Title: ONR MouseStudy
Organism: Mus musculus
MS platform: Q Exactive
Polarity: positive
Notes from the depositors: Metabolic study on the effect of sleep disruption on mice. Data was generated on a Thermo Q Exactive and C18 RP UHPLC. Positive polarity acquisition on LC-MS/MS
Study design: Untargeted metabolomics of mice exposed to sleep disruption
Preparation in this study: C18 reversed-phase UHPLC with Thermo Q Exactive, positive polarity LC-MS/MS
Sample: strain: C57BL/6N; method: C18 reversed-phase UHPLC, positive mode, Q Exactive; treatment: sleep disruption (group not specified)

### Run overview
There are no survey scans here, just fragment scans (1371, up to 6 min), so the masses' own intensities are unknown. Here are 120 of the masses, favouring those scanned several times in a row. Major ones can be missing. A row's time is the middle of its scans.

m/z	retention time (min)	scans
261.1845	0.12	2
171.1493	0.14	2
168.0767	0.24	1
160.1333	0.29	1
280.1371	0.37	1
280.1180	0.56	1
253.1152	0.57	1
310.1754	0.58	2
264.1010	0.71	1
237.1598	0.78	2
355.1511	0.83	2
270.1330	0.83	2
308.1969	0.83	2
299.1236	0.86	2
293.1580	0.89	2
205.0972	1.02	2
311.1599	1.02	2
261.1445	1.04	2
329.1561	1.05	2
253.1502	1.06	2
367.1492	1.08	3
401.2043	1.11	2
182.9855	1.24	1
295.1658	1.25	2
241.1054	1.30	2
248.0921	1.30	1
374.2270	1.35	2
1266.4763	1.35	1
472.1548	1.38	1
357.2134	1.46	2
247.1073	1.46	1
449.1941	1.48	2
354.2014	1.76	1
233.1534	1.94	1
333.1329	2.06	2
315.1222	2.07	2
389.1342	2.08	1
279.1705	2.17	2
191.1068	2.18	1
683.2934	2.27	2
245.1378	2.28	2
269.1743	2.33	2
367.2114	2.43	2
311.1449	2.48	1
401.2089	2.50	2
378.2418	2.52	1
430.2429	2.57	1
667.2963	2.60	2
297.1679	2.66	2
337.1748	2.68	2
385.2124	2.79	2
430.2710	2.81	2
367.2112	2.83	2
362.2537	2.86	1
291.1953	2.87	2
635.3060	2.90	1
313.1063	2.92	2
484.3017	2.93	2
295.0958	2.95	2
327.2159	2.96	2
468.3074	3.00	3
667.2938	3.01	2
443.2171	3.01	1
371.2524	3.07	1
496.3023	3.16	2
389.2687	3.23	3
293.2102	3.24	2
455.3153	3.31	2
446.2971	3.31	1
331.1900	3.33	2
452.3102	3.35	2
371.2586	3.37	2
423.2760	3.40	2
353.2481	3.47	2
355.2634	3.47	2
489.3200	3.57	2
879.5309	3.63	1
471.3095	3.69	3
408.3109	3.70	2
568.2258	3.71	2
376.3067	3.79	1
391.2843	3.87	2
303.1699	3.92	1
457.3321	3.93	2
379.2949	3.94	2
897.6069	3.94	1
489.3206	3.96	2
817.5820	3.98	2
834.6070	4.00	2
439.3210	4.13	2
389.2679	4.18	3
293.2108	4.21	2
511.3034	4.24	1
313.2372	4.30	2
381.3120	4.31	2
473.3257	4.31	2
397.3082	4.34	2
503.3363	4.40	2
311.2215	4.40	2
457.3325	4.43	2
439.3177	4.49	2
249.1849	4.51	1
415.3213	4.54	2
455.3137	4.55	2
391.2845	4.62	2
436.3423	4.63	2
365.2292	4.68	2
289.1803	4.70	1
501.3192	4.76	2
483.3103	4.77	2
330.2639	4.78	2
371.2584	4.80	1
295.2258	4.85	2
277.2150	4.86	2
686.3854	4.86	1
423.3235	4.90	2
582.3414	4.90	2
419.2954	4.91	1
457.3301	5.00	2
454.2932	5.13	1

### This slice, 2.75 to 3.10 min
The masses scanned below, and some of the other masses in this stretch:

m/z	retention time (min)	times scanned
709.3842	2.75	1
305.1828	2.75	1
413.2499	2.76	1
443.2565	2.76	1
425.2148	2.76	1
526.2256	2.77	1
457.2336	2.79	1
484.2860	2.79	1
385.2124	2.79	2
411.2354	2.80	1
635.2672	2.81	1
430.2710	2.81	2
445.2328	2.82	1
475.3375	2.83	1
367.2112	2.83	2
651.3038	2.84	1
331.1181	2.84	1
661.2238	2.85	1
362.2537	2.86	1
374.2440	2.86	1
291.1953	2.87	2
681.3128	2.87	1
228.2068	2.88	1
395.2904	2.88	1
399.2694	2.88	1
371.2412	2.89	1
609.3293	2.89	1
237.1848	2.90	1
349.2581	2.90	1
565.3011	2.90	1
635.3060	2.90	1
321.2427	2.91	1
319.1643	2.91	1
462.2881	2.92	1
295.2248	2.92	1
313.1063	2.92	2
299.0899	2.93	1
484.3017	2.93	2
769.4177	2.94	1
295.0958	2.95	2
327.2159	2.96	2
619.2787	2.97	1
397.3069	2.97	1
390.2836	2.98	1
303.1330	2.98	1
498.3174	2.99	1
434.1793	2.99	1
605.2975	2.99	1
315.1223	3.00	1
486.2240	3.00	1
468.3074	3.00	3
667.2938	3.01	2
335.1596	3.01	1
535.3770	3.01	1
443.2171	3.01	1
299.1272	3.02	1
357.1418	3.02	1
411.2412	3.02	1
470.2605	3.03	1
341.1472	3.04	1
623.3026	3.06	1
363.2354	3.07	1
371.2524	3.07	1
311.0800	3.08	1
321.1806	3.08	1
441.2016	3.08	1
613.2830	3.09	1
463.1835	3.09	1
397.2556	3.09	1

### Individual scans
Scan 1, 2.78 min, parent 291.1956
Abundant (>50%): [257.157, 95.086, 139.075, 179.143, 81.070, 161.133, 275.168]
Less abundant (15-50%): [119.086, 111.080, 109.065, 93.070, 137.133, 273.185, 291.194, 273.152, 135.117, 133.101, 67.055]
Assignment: Mass differences fit H2O to 273.185. Fragments with one fitting formula: 161.133 C12H17+, 137.133 C10H17+, 135.117 C10H15+, 119.086 C9H11+, 109.065 C7H9O+, 95.086 C7H11+, 93.070 C7H9+, 81.070 C6H9+, 67.055 C5H7+.

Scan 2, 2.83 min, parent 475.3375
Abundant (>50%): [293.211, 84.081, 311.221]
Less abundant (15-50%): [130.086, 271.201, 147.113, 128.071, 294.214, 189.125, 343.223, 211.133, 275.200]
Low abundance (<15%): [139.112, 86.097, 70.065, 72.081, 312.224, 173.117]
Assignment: Best ion formula, uncertain: C24H47N2O7+. Estimated probability 0.59.
Peak assignments: 343.223 C17H31N2O5+ | 311.221 C18H31O4+ | 271.201 C14H27N2O3+ | 211.133 C12H19O3+ | 173.117 C9H17O3+ | 147.113 C6H15N2O2+ | 139.112 C9H15O+ | 130.086 C6H12NO2+ | 128.071 C6H10NO2+ | 86.097 C5H12N+ | 84.081 C5H10N+ | 72.081 C4H10N+ | 70.065 C4H8N+

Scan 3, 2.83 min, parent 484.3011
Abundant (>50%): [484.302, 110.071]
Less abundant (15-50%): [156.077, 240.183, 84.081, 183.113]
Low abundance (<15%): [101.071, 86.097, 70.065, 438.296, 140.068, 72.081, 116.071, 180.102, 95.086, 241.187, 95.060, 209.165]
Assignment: Best ion formula, uncertain: C24H42N3O7+. This scan alone may not settle the call. Estimated probability 0.62.
Peak assignments: 484.302 C24H42N3O7+ precursor | 438.296 C23H40N3O5+ (loss of CH2O2) | 209.165 C12H21N2O+ | 183.113 C9H15N2O2+ | 180.102 C10H14NO2+ | 156.077 C6H10N3O2+ | 116.071 C5H10NO2+ | 110.071 C5H8N3+ | 101.071 C4H9N2O+ | 95.086 C7H11+ | 95.060 C5H7N2+ | 86.097 C5H12N+ | 84.081 C5H10N+ | 72.081 C4H10N+ | 70.065 C4H8N+

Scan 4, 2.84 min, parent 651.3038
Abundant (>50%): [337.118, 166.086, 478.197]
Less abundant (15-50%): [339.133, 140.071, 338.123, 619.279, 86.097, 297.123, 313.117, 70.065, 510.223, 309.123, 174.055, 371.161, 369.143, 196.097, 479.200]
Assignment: Likely formula C34H42N4O9 ([M+H]+, ion C34H43N4O9+). Estimated probability 0.87.
Peak assignments: 619.279 C33H39N4O8+ (loss of CH4O) | 510.223 C27H32N3O7+ | 478.197 C26H28N3O6+ | 371.161 C20H23N2O5+ | 369.143 C20H21N2O5+ | 339.133 C19H19N2O4+ | 337.118 C19H17N2O4+ | 313.117 C17H17N2O4+ | 309.123 C18H17N2O3+ | 297.123 C17H17N2O3+ | 196.097 C10H14NO3+ | 174.055 C10H8NO2+ | 166.086 C9H12NO2+ | 140.071 C7H10NO2+ | 86.097 C5H12N+ | 70.065 C4H8N+

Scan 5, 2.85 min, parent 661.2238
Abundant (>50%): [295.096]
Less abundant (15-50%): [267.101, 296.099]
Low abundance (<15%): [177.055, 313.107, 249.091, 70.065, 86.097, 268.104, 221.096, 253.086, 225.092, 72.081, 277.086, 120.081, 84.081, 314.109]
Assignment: Best ion formula, uncertain: C36H37O12+. Estimated probability 0.66.
Peak assignments: 313.107 C18H17O5+ | 295.096 C18H15O4+ | 267.101 C17H15O3+ | 249.091 C17H13O2+ | 221.096 C16H13O+ | 177.055 C10H9O3+

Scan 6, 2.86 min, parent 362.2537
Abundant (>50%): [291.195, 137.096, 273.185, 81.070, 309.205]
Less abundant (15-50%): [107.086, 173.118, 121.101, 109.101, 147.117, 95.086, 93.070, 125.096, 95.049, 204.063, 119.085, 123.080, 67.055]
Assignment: Likely formula C18H32O6 ([M+NH4]+, ion C18H36NO6+). Estimated probability 0.98.
Peak assignments: 309.205 C18H29O4+ (loss of 2 H2O + NH3) | 291.195 C18H27O3+ | 273.185 C18H25O2+ | 173.118 C9H17O3+ | 147.117 C11H15+ | 137.096 C9H13O+ | 125.096 C8H13O+ | 123.080 C8H11O+ | 119.085 C9H11+ | 109.101 C8H13+ | 107.086 C8H11+ | 95.086 C7H11+ | 95.049 C6H7O+ | 93.070 C7H9+ | 81.070 C6H9+ | 67.055 C5H7+
Candidates for C18H32O6 [M+NH4]+, with the chance of each: delta14-10-PhytoF, CCC(O)C=CC1OC(C(O)CCCCCCCC(=O)O)CC1O, p=13% | delta14-9-PhytoF, CCC(O)C=CC(O)C1CC(O)C(CCCCCCCC(=O)O)O1, p=9% | delta10-13-PhytoF, CCC1OC(C(O)C=CC(O)CCCCCCCC(=O)O)CC1O, p=4% | FA 18:2+4O, CCC(O)C1CC(O)C(C=CC(O)CCCCCCCC(=O)O)O1, p=4% | not listed, p=70%

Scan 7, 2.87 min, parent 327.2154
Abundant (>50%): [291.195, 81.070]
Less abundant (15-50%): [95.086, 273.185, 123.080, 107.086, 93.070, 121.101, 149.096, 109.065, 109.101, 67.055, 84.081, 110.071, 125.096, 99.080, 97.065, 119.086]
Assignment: Mass differences fit 2 H2O to 291.195, 3 H2O to 273.185. Fragments with one fitting formula: 119.086 C9H11+, 109.101 C8H13+, 109.065 C7H9O+, 107.086 C8H11+, 97.065 C6H9O+, 95.086 C7H11+, 93.070 C7H9+, 84.081 C5H10N+, 81.070 C6H9+, 67.055 C5H7+. Commonly read as 84.081 (lysine or pipecolate immonium), though other structures fit.

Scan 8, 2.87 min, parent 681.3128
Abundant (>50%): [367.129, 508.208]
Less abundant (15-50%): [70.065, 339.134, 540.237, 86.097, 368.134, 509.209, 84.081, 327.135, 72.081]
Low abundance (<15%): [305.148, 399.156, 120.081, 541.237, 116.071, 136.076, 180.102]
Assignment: Fragments with one fitting formula: 136.076 C8H10NO+, 120.081 C8H10N+, 116.071 C5H10NO2+, 86.097 C5H12N+, 84.081 C5H10N+, 72.081 C4H10N+, 70.065 C4H8N+. Commonly read as 86.097 (leucine or isoleucine immonium), 84.081 (lysine or pipecolate immonium), 70.065 (proline immonium), though other structures fit.

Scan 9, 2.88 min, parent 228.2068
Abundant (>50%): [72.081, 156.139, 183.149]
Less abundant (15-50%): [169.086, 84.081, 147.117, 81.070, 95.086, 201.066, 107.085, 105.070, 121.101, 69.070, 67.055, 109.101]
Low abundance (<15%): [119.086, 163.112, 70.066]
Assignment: Composition C12H26N3O+; not identified further. This scan alone may not settle the call. Estimated probability 0.94.
Peak assignments: 183.149 C10H19N2O+ (loss of C2H7N) | 156.139 C9H18NO+ (loss of C3H8N2) | 119.086 C9H11+ | 109.101 C8H13+ | 107.085 C8H11+ | 105.070 C8H9+ | 95.086 C7H11+ | 84.081 C5H10N+ | 81.070 C6H9+ | 72.081 C4H10N+ | 70.066 C4H8N+ | 69.070 C5H9+ | 67.055 C5H7+

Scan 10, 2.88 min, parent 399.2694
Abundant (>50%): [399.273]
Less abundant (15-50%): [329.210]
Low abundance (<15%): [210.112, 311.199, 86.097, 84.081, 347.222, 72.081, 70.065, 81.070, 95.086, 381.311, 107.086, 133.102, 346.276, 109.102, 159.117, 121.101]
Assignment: Fragments with one fitting formula: 159.117 C12H15+, 109.102 C8H13+, 107.086 C8H11+, 95.086 C7H11+, 86.097 C5H12N+, 84.081 C5H10N+, 81.070 C6H9+, 72.081 C4H10N+, 70.065 C4H8N+. Commonly read as 86.097 (leucine or isoleucine immonium), 84.081 (lysine or pipecolate immonium), 70.065 (proline immonium), though other structures fit.

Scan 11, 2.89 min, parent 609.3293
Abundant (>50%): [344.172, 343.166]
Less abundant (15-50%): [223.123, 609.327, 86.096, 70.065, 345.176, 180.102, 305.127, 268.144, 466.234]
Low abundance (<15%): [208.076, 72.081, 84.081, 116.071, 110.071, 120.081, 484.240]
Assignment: Likely formula C33H44N4O7 ([M+H]+, ion C33H45N4O7+). Estimated probability 0.86. Likely class: Tetrapyrroles and derivatives. This scan alone may not settle the call.
Peak assignments: 609.327 C33H45N4O7+ precursor | 466.234 C26H32N3O5+ | 344.172 C16H26NO7+ | 343.166 C19H23N2O4+ | 305.127 C19H17N2O2+ | 268.144 C16H18N3O+ | 223.123 C15H15N2+ | 208.076 C14H10NO+ | 180.102 C10H14NO2+ | 120.081 C8H10N+ | 116.071 C5H10NO2+ | 110.071 C5H8N3+ | 86.096 C5H12N+ | 84.081 C5H10N+ | 72.081 C4H10N+ | 70.065 C4H8N+

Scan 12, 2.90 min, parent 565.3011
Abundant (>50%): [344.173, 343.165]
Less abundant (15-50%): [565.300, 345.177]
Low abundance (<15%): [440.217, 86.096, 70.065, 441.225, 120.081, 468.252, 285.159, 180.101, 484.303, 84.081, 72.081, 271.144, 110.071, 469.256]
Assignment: Fragments with one fitting formula: 120.081 C8H10N+, 86.096 C5H12N+, 70.065 C4H8N+.

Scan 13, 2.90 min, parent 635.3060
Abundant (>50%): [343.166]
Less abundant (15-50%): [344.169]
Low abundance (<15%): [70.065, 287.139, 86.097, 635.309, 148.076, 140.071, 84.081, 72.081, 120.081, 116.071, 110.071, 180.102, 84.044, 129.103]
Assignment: Best ion formula, uncertain: C34H43N4O8+. This scan alone may not settle the call. Estimated probability 0.69.
Peak assignments: 635.309 C34H43N4O8+ precursor | 343.166 C19H23N2O4+ | 287.139 C16H19N2O3+ | 148.076 C9H10NO+ | 140.071 C7H10NO2+ | 120.081 C8H10N+ | 116.071 C5H10NO2+ | 86.097 C5H12N+ | 84.081 C5H10N+ | 72.081 C4H10N+ | 70.065 C4H8N+

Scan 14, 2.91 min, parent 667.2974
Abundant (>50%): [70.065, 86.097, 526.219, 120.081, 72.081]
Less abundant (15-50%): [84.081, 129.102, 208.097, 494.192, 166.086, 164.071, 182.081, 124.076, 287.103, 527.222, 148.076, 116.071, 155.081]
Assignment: Best ion formula, uncertain: C34H43N4O10+. This scan alone may not settle the call. Estimated probability 0.67.
Peak assignments: 526.219 C27H32N3O8+ | 494.192 C26H28N3O7+ | 287.103 C15H15N2O4+ | 208.097 C11H14NO3+ | 182.081 C9H12NO3+ | 166.086 C9H12NO2+ | 164.071 C9H10NO2+ | 155.081 C7H11N2O2+ | 148.076 C9H10NO+ | 129.102 C6H13N2O+ | 124.076 C7H10NO+ | 120.081 C8H10N+ | 116.071 C5H10NO2+ | 86.097 C5H12N+ | 84.081 C5H10N+ | 72.081 C4H10N+ | 70.065 C4H8N+
Candidates for C34H42N4O10 [M+H]+, with the chance of each: Cc1c(C=O)[nH]c(Cc2[nH]c3c(c2C)C(=O)C(C(=O)O)C3c2[nH]c(CC3NC(=O)C(C(O)CO)C3C)c(C)c2CCC(=O)O)c1CCO (in silico), p=7% | COC(=O)C1C(=O)C2=C(C)C(CC3NC(=O)C(C)=C3CCO)=NC2C1c1[nH]c(CC2NC(=O)C(C(O)CO)=C2C)c(C)c1CCC(=O)O, p=3% | not listed, p=90%

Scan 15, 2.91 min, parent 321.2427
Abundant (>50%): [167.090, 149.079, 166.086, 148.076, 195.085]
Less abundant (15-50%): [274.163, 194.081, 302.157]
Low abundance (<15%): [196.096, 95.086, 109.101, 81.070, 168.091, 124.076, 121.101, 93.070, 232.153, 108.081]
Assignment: Composition C20H33O3+; not identified further. This scan alone may not settle the call. Much of the strong signal is not assigned to this ion.

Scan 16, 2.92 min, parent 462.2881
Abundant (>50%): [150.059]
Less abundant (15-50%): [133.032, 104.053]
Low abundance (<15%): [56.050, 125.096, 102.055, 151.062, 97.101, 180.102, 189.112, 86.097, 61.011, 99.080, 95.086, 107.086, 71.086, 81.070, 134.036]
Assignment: Best ion formula, uncertain: C23H44NO6S+. Estimated probability 0.72.
Peak assignments: 150.059 C5H12NO2S+ | 133.032 C5H9O2S+ | 125.096 C8H13O+ | 104.053 C4H10NS+ | 102.055 C4H8NO2+ | 97.101 C7H13+ | 56.050 C3H6N+

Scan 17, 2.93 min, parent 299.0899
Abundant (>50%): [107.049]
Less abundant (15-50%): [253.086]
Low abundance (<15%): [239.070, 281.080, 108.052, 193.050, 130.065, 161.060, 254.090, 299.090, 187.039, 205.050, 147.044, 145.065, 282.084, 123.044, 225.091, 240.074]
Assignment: Likely formula C17H14O5 ([M+H]+, ion C17H15O5+). Estimated probability 0.84.
Peak assignments: 299.090 C17H15O5+ precursor | 281.080 C17H13O4+ (loss of H2O) | 253.086 C16H13O3+ (loss of CH2O2) | 239.070 C15H11O3+ (loss of C2H4O2) | 193.050 C10H9O4+ | 107.049 C7H7O+
Candidates for C17H14O5 [M+H]+, with the chance of each: O=C1C=C(c2ccc(O)cc2O)C(Cc2ccc(O)cc2)O1, p=49% | O=C(O)C=C1c2ccc(O)cc2OC1Cc1ccc(O)cc1, p=4% | O=C1OC(Cc2ccc(O)cc2)C(c2ccc(O)cc2)=C1O, p=3% | not listed, p=44%

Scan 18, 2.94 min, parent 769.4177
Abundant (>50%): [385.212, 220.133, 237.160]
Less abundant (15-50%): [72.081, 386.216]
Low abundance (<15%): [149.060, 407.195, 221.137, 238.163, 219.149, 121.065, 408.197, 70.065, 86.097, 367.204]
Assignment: Best ion formula, uncertain: C44H57N4O8+. Estimated probability 0.80.
Peak assignments: 385.212 C22H29N2O4+ | 237.160 C13H21N2O2+ | 220.133 C13H18NO2+ | 219.149 C13H19N2O+ | 149.060 C9H9O2+ | 121.065 C8H9O+ | 72.081 C4H10N+

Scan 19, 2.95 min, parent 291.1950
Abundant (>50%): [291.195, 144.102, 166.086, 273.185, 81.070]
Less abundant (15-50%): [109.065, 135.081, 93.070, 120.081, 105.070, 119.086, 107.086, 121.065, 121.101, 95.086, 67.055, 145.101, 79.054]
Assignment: Mass differences fit H2O to 273.185. Fragments with one fitting formula: 145.101 C11H13+, 119.086 C9H11+, 107.086 C8H11+, 105.070 C8H9+, 95.086 C7H11+, 93.070 C7H9+, 81.070 C6H9+, 79.054 C6H7+, 67.055 C5H7+.

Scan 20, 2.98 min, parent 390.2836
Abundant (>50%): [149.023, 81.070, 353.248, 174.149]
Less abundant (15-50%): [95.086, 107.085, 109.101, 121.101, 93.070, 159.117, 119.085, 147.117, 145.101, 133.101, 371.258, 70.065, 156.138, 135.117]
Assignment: Best ion formula, uncertain: C20H40NO6+. Estimated probability 0.78.
Peak assignments: 174.149 C9H20NO2+ | 159.117 C12H15+ | 156.138 C9H18NO+ | 149.023 C8H5O3+ | 147.117 C11H15+ | 145.101 C11H13+ | 135.117 C10H15+ | 119.085 C9H11+ | 109.101 C8H13+ | 107.085 C8H11+ | 95.086 C7H11+ | 93.070 C7H9+ | 81.070 C6H9+

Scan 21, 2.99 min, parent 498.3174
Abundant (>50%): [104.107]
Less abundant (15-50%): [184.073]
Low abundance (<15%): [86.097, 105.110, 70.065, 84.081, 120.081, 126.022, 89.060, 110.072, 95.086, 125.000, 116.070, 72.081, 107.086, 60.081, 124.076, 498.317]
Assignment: Fragments with one fitting formula: 104.107 C5H14NO+, 86.097 C5H12N+. Commonly read as 104.107 (choline), though other structures fit.

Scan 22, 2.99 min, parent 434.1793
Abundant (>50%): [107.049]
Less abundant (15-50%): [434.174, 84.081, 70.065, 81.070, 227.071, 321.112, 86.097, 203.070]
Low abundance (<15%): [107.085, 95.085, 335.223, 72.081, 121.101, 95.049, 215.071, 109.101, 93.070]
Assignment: Best ion formula, uncertain: C22H28NO8+. This scan alone may not settle the call. Estimated probability 0.90.
Peak assignments: 321.112 C20H17O4+ | 227.071 C14H11O3+ | 215.071 C13H11O3+ | 203.070 C12H11O3+ | 109.101 C8H13+ | 107.085 C8H11+ | 107.049 C7H7O+ | 95.085 C7H11+ | 95.049 C6H7O+ | 93.070 C7H9+ | 81.070 C6H9+

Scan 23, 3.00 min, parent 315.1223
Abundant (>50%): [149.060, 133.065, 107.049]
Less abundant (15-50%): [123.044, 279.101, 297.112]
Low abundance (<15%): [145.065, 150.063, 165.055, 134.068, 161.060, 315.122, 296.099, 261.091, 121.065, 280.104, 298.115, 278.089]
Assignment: Likely formula C18H18O5 ([M+H]+, ion C18H19O5+). Estimated probability 0.96.
Peak assignments: 315.122 C18H19O5+ precursor | 297.112 C18H17O4+ (loss of H2O) | 279.101 C18H15O3+ (loss of 2 H2O) | 261.091 C18H13O2+ (loss of 3 H2O) | 165.055 C9H9O3+ | 161.060 C10H9O2+ | 149.060 C9H9O2+ | 145.065 C10H9O+ | 133.065 C9H9O+ | 123.044 C7H7O2+ | 121.065 C8H9O+ | 107.049 C7H7O+
Candidates for C18H18O5 [M+H]+, with the chance of each: 5-Hydroxyenterolactone, O=C1OCC(Cc2cccc(O)c2)C1Cc1cc(O)cc(O)c1, p=26% | 4'-Hydroxyenterolactone, O=C1OCC(Cc2ccc(O)c(O)c2)C1Cc1cccc(O)c1, p=10% | 4-Hydroxyenterolactone, O=C1OCC(Cc2cccc(O)c2)C1Cc1ccc(O)c(O)c1, p=8% | 6'-Hydroxyenterolactone, O=C1OCC(Cc2cc(O)ccc2O)C1Cc1cccc(O)c1, p=4% | 6-Hydroxyenterolactone, O=C1OCC(Cc2cccc(O)c2)C1Cc1cc(O)ccc1O, p=4% | not listed, p=48%

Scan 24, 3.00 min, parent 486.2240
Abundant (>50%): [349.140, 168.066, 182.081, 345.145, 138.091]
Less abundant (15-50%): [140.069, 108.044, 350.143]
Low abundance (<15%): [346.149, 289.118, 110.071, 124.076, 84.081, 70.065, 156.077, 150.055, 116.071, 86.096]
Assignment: Tentative formulas, best first: C25H32N3O7+ 0.25. Fragments with one fitting formula: 116.071 C5H10NO2+, 86.096 C5H12N+, 84.081 C5H10N+, 70.065 C4H8N+.

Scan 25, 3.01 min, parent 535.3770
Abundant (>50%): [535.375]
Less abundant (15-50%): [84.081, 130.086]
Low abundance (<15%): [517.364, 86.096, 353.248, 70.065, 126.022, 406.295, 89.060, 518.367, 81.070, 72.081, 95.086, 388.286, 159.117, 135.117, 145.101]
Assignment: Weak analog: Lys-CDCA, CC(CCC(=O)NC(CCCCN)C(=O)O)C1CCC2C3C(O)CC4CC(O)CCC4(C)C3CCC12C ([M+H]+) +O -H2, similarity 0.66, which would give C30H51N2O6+. Tentative formulas, best first: C30H51N2O6+ 0.26. Fragments with one fitting formula: 159.117 C12H15+, 145.101 C11H13+, 135.117 C10H15+, 95.086 C7H11+, 89.060 C4H9O2+, 86.096 C5H12N+, 84.081 C5H10N+, 81.070 C6H9+, 72.081 C4H10N+, 70.065 C4H8N+. Commonly read as 89.060 (polyethylene glycol unit), 84.081 (lysine or pipecolate immonium), 70.065 (proline immonium), though other structures fit.

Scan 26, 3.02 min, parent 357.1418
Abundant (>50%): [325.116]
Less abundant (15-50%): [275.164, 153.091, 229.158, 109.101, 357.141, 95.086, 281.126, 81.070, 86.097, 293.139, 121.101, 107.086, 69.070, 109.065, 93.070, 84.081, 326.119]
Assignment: Best ion formula, uncertain: C17H22N2NaO5+. Another ion of the same compound would help confirm this. Estimated probability 0.75.
Peak assignments: 357.141 C17H22N2NaO5+ precursor | 325.116 C16H18N2NaO4+ (loss of CH4O) | 293.139 C16H21O5+ (loss of CHN2Na) | 281.126 C15H18N2NaO2+ (loss of C2H4O3) | 229.158 C16H21O+ | 153.091 C9H13O2+ | 109.101 C8H13+ | 109.065 C7H9O+ | 107.086 C8H11+ | 95.086 C7H11+ | 93.070 C7H9+ | 86.097 C5H12N+ | 84.081 C5H10N+ | 81.070 C6H9+ | 69.070 C5H9+

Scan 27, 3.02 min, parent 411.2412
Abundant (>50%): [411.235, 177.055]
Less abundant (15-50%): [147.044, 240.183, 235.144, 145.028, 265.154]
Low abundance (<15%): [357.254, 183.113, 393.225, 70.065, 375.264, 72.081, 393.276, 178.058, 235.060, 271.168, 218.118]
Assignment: Mass differences fit HCl to 375.264. Fragments with one fitting formula: 72.081 C4H10N+, 70.065 C4H8N+.

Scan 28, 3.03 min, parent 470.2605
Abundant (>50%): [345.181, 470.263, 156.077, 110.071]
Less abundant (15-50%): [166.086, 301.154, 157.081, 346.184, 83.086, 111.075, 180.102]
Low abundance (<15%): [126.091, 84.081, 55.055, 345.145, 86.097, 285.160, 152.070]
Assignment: Fragments with one fitting formula: 86.097 C5H12N+, 84.081 C5H10N+, 83.086 C6H11+, 55.055 C4H7+.

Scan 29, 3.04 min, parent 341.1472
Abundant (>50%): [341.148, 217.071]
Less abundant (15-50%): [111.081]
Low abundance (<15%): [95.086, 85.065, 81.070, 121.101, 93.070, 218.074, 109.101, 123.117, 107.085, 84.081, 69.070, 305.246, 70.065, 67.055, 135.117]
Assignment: Fragments with one fitting formula: 135.117 C10H15+, 123.117 C9H15+, 109.101 C8H13+, 107.085 C8H11+, 95.086 C7H11+, 93.070 C7H9+, 85.065 C5H9O+, 84.081 C5H10N+, 81.070 C6H9+, 70.065 C4H8N+, 69.070 C5H9+, 67.055 C5H7+.

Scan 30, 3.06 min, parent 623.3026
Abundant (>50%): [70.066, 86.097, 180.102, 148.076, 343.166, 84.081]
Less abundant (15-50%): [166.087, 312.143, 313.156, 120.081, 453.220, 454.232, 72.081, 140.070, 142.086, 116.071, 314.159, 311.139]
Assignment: Fragments with one fitting formula: 120.081 C8H10N+, 116.071 C5H10NO2+, 86.097 C5H12N+, 84.081 C5H10N+, 72.081 C4H10N+, 70.066 C4H8N+. Commonly read as 120.081 (phenylalanine immonium), 86.097 (leucine or isoleucine immonium), 84.081 (lysine or pipecolate immonium), though other structures fit.

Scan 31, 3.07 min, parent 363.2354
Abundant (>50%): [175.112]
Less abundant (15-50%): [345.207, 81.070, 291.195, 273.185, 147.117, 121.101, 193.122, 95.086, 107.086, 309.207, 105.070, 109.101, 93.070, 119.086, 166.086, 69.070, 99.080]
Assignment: Fragments with one fitting formula: 147.117 C11H15+, 119.086 C9H11+, 109.101 C8H13+, 107.086 C8H11+, 105.070 C8H9+, 95.086 C7H11+, 93.070 C7H9+, 81.070 C6H9+, 69.070 C5H9+.

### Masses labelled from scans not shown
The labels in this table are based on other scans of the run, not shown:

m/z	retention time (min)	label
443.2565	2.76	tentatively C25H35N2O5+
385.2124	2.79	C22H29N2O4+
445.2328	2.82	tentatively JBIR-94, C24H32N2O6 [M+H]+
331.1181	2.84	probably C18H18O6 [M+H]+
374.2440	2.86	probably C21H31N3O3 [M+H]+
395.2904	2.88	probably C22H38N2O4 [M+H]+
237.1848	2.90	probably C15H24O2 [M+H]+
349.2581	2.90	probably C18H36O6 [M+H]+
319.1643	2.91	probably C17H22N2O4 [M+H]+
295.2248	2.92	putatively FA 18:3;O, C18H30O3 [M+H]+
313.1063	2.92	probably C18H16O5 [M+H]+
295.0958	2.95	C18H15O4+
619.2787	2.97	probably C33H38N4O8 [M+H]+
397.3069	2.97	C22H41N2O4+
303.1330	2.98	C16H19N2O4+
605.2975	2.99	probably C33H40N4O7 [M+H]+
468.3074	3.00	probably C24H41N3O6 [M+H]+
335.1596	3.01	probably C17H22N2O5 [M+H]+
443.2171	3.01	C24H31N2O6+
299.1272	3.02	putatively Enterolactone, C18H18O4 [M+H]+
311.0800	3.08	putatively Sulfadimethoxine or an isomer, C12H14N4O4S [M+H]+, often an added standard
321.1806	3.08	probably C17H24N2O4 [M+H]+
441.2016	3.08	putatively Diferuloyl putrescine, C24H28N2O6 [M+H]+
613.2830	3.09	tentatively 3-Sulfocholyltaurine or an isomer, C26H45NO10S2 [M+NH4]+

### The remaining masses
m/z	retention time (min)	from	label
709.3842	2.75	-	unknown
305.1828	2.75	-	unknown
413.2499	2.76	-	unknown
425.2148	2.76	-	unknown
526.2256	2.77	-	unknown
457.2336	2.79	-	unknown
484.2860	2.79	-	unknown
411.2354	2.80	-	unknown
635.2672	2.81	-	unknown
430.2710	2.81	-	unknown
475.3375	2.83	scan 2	tentatively C24H47N2O7+
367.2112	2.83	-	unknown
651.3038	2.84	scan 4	probably C34H42N4O9 [M+H]+
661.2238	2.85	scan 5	tentatively C36H37O12+
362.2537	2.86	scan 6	probably C18H32O6 [M+NH4]+
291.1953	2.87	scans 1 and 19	unknown
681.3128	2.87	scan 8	unknown
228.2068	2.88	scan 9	probably C12H26N3O+
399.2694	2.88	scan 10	unknown
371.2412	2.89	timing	probably [M+Na]+ of the molecule that gives 349.2581 (C18H36O6)
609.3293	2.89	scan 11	probably C33H44N4O7 [M+H]+
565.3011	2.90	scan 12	unknown
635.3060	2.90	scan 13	tentatively C34H43N4O8+
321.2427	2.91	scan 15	probably C20H33O3+ (the spectrum may be mixed)
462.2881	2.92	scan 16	tentatively C23H44NO6S+
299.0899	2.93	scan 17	probably C17H14O5 [M+H]+
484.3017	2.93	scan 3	tentatively C24H42N3O7+
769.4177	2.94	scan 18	tentatively C44H57N4O8+
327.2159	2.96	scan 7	unknown
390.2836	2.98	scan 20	tentatively C20H40NO6+
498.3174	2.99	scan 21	unknown
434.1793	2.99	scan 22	tentatively C22H28NO8+
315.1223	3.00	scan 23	probably C18H18O5 [M+H]+
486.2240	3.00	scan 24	unknown
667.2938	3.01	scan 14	tentatively C34H43N4O10+
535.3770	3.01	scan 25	unknown
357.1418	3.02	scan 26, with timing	probably [M+Na]+ of the molecule that gives 335.1596 (C17H22N2O5)
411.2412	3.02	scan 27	unknown
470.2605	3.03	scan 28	unknown
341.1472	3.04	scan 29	unknown
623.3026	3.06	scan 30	unknown
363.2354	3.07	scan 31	unknown
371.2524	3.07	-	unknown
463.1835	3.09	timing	probably [M+Na]+ of the molecule that gives 441.2016 (putatively Diferuloyl putrescine)
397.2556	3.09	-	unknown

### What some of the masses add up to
- At 2.90 min, 2 masses probably come from one molecule, C18H36O6: 349.2581 [M+H]+ and 371.2412 [M+Na]+.
- At 3.01 min, 2 masses probably come from one molecule, C17H22N2O5: 335.1596 [M+H]+ and 357.1418 [M+Na]+.
- At 3.08 min, 2 masses probably come from one molecule, putatively Diferuloyl putrescine (C24H28N2O6): 441.2016 [M+H]+ and 463.1835 [M+Na]+.